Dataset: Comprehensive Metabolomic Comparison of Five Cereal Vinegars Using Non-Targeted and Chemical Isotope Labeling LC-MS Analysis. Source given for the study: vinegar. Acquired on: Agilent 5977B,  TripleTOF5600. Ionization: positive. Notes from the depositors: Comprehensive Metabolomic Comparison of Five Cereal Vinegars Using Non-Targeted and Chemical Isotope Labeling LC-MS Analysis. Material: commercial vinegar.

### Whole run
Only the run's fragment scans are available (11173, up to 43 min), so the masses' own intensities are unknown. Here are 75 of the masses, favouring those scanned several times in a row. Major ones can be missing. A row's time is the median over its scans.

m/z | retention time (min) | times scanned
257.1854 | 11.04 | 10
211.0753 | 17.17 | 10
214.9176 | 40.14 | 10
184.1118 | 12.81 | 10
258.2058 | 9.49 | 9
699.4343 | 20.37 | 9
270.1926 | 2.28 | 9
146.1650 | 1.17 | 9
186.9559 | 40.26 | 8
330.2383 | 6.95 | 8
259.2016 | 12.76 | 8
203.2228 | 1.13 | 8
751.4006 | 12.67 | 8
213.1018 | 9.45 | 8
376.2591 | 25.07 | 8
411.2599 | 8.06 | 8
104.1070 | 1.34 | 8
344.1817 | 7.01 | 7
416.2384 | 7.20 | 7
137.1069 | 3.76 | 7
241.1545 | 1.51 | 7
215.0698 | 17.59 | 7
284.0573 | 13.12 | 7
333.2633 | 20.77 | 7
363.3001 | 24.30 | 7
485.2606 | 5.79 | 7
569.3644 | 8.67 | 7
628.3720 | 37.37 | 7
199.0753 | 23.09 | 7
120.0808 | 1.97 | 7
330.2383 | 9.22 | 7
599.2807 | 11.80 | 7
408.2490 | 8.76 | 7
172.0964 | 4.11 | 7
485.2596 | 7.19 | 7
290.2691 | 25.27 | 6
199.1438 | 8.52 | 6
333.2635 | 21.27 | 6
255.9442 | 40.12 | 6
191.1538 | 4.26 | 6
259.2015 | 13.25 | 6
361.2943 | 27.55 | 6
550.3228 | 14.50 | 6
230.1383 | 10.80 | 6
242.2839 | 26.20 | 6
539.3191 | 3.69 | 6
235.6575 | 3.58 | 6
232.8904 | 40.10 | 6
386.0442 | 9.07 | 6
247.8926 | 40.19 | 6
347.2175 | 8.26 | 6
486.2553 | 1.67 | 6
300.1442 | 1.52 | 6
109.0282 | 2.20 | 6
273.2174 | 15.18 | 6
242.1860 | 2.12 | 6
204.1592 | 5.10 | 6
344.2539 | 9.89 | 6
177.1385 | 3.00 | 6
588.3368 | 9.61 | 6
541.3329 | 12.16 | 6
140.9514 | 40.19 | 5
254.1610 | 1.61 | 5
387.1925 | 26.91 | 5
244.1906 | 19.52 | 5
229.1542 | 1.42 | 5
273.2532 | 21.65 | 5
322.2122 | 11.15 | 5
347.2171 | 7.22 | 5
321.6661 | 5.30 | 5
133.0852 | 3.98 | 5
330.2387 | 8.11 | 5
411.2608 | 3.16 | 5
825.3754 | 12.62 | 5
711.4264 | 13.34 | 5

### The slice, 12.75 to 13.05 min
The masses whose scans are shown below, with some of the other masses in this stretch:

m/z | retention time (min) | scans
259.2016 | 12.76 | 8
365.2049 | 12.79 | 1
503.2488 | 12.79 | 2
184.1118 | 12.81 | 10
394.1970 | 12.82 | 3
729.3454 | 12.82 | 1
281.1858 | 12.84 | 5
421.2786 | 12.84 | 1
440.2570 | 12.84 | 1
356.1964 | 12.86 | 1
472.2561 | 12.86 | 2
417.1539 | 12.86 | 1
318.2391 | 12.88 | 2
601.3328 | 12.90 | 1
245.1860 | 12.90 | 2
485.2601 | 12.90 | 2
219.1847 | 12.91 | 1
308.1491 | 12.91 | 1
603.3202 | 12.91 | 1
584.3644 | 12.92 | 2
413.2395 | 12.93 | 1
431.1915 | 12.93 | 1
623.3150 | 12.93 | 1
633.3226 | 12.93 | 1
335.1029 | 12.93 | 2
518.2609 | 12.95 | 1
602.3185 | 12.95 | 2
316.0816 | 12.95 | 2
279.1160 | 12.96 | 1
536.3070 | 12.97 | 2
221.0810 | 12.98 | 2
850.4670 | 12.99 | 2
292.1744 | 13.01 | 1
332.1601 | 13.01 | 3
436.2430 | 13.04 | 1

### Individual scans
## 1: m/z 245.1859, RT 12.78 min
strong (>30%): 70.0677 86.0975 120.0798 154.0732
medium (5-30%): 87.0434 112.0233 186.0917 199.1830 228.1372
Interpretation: Composition C12H25N2O3+; not identified further. Possibly formed in the source.

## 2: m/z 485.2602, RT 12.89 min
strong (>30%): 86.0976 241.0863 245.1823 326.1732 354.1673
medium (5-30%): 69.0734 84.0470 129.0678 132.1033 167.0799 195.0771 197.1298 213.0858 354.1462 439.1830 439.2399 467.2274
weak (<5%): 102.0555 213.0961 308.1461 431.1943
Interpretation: Composition C22H37N4O8+; not identified further. Class: Polypeptides.
Annotated peaks: m/z 86.0976 C5H12N+; m/z 195.0771 C9H11N2O3+; m/z 197.1298 C10H17N2O2+; m/z 213.0858 C9H13N2O4+; m/z 241.0863 C15H13O3+; m/z 354.1462 C19H20N3O4+; m/z 354.1673 C16H24N3O6+; m/z 467.2274 C22H33N3O8+•

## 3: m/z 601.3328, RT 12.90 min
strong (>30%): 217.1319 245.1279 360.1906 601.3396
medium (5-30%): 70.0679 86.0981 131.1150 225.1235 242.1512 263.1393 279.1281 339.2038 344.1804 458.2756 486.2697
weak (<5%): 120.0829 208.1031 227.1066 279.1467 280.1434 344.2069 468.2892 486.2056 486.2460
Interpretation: Ion C30H45N6O7+, likely [M+H]+ of C30H44N6O7; structure open. Class: Polypeptides.
Annotated peaks: m/z 208.1031 C5H14N5O4+; m/z 225.1235 C11H17N2O3+; m/z 227.1066 C15H15O2+; m/z 242.1512 C11H20N3O3+; m/z 245.1279 C14H17N2O2+; m/z 263.1393 C14H19N2O3+; m/z 339.2038 C16H27N4O4+; m/z 458.2756 C24H36N5O4+; m/z 486.2460 C27H36NO7+; m/z 486.2697 C25H36N5O5+; m/z 601.3396 C30H45N6O7+ precursor

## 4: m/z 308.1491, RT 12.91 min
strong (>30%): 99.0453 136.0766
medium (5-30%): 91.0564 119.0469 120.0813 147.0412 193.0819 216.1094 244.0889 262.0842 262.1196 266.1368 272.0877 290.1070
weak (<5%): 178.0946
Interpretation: Tentative composition C16H22NO5+. This spectrum alone may not be enough to confirm it.
Annotated peaks: m/z 99.0453 C5H7O2+; m/z 120.0813 C8H10N+; m/z 136.0766 C8H10NO+; m/z 262.0842 C14H14O5+•

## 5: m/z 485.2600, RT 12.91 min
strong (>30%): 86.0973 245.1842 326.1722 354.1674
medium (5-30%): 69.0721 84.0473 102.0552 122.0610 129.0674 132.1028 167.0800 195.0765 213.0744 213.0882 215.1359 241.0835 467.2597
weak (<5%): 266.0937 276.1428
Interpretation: Composition C22H37N4O8+; not identified further. Class: Polypeptides.
Annotated peaks: m/z 86.0973 C5H12N+; m/z 102.0552 C4H8NO2+; m/z 122.0610 C7H8NO+; m/z 132.1028 C6H14NO2+; m/z 195.0765 C9H11N2O3+; m/z 213.0882 C9H13N2O4+; m/z 241.0835 C10H13N2O5+; m/z 326.1722 C15H24N3O5+; m/z 354.1674 C16H24N3O6+

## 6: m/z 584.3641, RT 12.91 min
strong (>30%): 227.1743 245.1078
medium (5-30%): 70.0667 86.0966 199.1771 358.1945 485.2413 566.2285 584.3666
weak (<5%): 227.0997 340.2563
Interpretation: Ion C28H50N5O8+, likely [M+H]+ of C28H49N5O8; structure open.
Annotated peaks: m/z 86.0966 C5H12N+; m/z 340.2563 C13H34N5O5+; m/z 358.1945 C11H28N5O8+; m/z 584.3666 C28H50N5O8+ precursor

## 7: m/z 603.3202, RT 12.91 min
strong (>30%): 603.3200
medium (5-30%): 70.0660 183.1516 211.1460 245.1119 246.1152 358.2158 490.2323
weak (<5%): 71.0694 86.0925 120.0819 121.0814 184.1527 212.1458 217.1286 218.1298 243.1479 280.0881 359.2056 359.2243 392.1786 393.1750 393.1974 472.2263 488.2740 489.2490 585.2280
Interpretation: Ion C30H44N5O8+, likely [M+H]+ of C30H43N5O8; structure open. What was isolated is the M+1 isotope of that ion.

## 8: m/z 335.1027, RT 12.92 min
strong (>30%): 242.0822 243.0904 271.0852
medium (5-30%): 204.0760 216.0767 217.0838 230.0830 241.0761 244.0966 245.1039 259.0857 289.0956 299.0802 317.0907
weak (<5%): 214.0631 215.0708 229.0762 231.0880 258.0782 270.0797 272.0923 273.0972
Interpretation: Ion C19H15N2O4+, likely [M+H]+ of C19H14N2O4; structure open.
Annotated peaks: m/z 229.0762 C16H9N2+; m/z 230.0830 C13H12NO3+; m/z 241.0761 C17H9N2+ (C2H6O4 lost); m/z 242.0822 C14H12NO3+ (C5H3NO lost); m/z 243.0904 C17H11N2+ (C2H4O4 lost); m/z 259.0857 C17H11N2O+ (C2H4O3 lost); m/z 271.0852 C18H11N2O+ (CH2O2 + H2O lost); m/z 289.0956 C18H13N2O2+ (CH2O2 lost); m/z 299.0802 C19H11N2O2+ (2 H2O lost); m/z 317.0907 C19H13N2O3+ (H2O lost)

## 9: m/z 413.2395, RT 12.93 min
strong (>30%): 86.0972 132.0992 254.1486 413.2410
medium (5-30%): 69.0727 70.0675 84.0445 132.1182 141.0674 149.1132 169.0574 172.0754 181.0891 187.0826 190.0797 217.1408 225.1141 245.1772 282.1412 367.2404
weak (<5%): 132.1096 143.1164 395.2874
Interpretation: Tentative composition C19H33N4O6+.
Ranked candidates for C19H32N4O6 [M+H]+: CCC(C)C(NC(=O)C(NC(=O)CNC(=O)C1CCC(=O)N1)C(C)CC)C(=O)O (in silico) 8%; CCC(C)C(NC(=O)CNC(=O)C1CCC(=O)N1)C(=O)NC(CC(C)C)C(=O)O (in silico) 4%; none of these 88%
Annotated peaks: m/z 84.0445 C4H6NO+; m/z 86.0972 C5H12N+; m/z 172.0754 C11H10NO+; m/z 181.0891 C13H11N+•; m/z 187.0826 C6H11N4O3+; m/z 245.1772 C14H21N4+; m/z 254.1486 C12H20N3O3+; m/z 413.2410 C19H33N4O6+ precursor

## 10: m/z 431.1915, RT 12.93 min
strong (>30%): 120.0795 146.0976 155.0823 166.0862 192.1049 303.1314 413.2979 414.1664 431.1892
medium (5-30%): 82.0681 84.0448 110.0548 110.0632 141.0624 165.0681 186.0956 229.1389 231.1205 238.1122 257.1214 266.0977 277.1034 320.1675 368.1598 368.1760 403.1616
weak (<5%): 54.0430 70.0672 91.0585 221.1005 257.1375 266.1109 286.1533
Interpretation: Mass differences fit NH3 to 414.1664. Low-mass fragments fit 146.0976 C10H12N+, 84.0448 C4H6NO+.

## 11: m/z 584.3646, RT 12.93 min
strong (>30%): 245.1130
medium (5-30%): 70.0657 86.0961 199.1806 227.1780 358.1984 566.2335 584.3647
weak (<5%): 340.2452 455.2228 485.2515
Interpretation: Ion C28H50N5O8+, likely [M+H]+ of C28H49N5O8; structure open.
Annotated peaks: m/z 70.0657 C4H8N+; m/z 86.0961 C5H12N+; m/z 199.1806 C11H23N2O+; m/z 245.1130 C10H17N2O5+; m/z 340.2452 C14H34N3O6+; m/z 358.1984 C16H28N3O6+; m/z 584.3647 C28H50N5O8+ precursor

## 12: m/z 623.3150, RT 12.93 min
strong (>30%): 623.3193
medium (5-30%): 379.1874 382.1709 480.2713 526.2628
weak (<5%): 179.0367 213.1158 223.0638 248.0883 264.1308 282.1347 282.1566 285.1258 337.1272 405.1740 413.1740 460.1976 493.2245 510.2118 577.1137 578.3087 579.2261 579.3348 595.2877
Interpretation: Appears at about the same time as scan 3, and the two masses fit one molecule, C30H44N6O7, as [M+H]+ there and [M+Na]+ here. The ion is then C30H44N6NaO7+.
Annotated peaks: m/z 405.1740 C17H26N4NaO6+; m/z 595.2877 C28H40N6NaO7+ (C2H4 lost); m/z 623.3193 C30H44N6NaO7+ precursor

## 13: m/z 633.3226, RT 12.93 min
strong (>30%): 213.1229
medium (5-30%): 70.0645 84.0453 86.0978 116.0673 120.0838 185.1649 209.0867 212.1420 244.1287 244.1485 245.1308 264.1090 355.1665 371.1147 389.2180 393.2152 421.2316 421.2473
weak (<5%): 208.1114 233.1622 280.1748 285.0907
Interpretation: Low-mass fragments fit 84.0453 C4H6NO+, 70.0645 C4H8N+.

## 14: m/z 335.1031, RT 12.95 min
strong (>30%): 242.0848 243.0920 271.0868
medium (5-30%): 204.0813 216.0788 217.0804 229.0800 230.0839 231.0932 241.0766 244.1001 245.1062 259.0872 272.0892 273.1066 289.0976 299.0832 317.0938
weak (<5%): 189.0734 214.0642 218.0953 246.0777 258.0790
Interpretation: Ion C19H15N2O4+, likely [M+H]+ of C19H14N2O4; structure open.
Annotated peaks: m/z 204.0813 C15H10N+; m/z 218.0953 C16H12N+; m/z 231.0932 C16H11N2+; m/z 241.0766 C17H9N2+ (C2H6O4 lost); m/z 242.0848 C17H10N2+•; m/z 243.0920 C17H11N2+ (C2H4O4 lost); m/z 245.1062 C17H13N2+ (C2H2O4 lost); m/z 259.0872 C17H11N2O+ (C2H4O3 lost); m/z 271.0868 C18H11N2O+ (CH2O2 + H2O lost); m/z 289.0976 C18H13N2O2+ (CH2O2 lost); m/z 299.0832 C19H11N2O2+ (2 H2O lost); m/z 317.0938 C19H13N2O3+ (H2O lost)

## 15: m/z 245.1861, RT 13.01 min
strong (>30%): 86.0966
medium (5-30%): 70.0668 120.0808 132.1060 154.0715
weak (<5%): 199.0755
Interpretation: Ion C12H25N2O3+, likely [M+H]+ of C12H24N2O3; structure open. Class: Carboxylic acids and derivatives.
Ranked candidates for C12H24N2O3 [M+H]+: Isoleucylisoleucine, CCC(C)C(N)C(=O)NC(C(=O)O)C(C)CC 8%; H-Leu-Ile-OH, CCC(C)C(NC(=O)C(N)CC(C)C)C(=O)O 6%; Leucylleucine, CC(C)CC(N)C(=O)NC(CC(C)C)C(=O)O 5%; H-Ile-Leu-OH, CCC(C)C(N)C(=O)NC(CC(C)C)C(=O)O 4%; none of these 77%
Annotated peaks: m/z 86.0966 C5H12N+; m/z 120.0808 C8H10N+

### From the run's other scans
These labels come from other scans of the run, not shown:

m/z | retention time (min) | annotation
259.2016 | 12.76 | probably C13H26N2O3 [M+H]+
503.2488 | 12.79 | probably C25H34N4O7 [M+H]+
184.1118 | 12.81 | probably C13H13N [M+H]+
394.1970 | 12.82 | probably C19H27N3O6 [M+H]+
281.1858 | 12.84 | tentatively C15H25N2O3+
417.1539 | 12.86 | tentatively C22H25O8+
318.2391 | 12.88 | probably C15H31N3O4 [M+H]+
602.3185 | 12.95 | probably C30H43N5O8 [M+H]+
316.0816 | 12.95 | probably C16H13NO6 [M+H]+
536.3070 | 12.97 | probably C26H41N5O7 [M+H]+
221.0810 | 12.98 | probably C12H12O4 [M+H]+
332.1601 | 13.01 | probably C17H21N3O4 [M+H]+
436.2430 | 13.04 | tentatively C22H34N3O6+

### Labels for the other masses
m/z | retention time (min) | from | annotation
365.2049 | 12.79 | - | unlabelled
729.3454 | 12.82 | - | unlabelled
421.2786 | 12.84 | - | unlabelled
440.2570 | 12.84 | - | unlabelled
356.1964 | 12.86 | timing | probably [M+K]+ of the molecule that gives 318.2391 (C15H31N3O4)
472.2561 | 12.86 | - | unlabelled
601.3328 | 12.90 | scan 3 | probably C30H44N6O7 [M+H]+
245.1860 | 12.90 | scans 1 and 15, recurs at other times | probably C12H24N2O3 [M+H]+ (perhaps background, or a peak's tail)
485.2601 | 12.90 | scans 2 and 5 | C22H37N4O8+
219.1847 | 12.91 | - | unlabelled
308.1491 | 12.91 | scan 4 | tentatively C16H22NO5+
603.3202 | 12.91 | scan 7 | perhaps an isotope peak of C30H44N5O8+
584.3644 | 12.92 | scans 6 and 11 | probably C28H49N5O8 [M+H]+
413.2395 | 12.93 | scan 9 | tentatively C19H33N4O6+
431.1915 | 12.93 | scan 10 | unlabelled
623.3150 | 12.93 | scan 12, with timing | probably [M+Na]+ of the molecule that gives 601.3328 (C30H44N6O7)
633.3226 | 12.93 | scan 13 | unlabelled
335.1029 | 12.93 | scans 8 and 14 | probably C19H14N2O4 [M+H]+
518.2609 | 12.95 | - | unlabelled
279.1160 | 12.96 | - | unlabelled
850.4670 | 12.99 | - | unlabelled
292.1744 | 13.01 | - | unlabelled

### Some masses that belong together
- At 12.88 min, 2 masses probably come from one molecule, C15H31N3O4: 318.2391 [M+H]+ and 356.1964 [M+K]+.
- At 12.90 min, 2 masses probably come from one molecule, C30H44N6O7: 601.3328 [M+H]+ and 623.3150 [M+Na]+.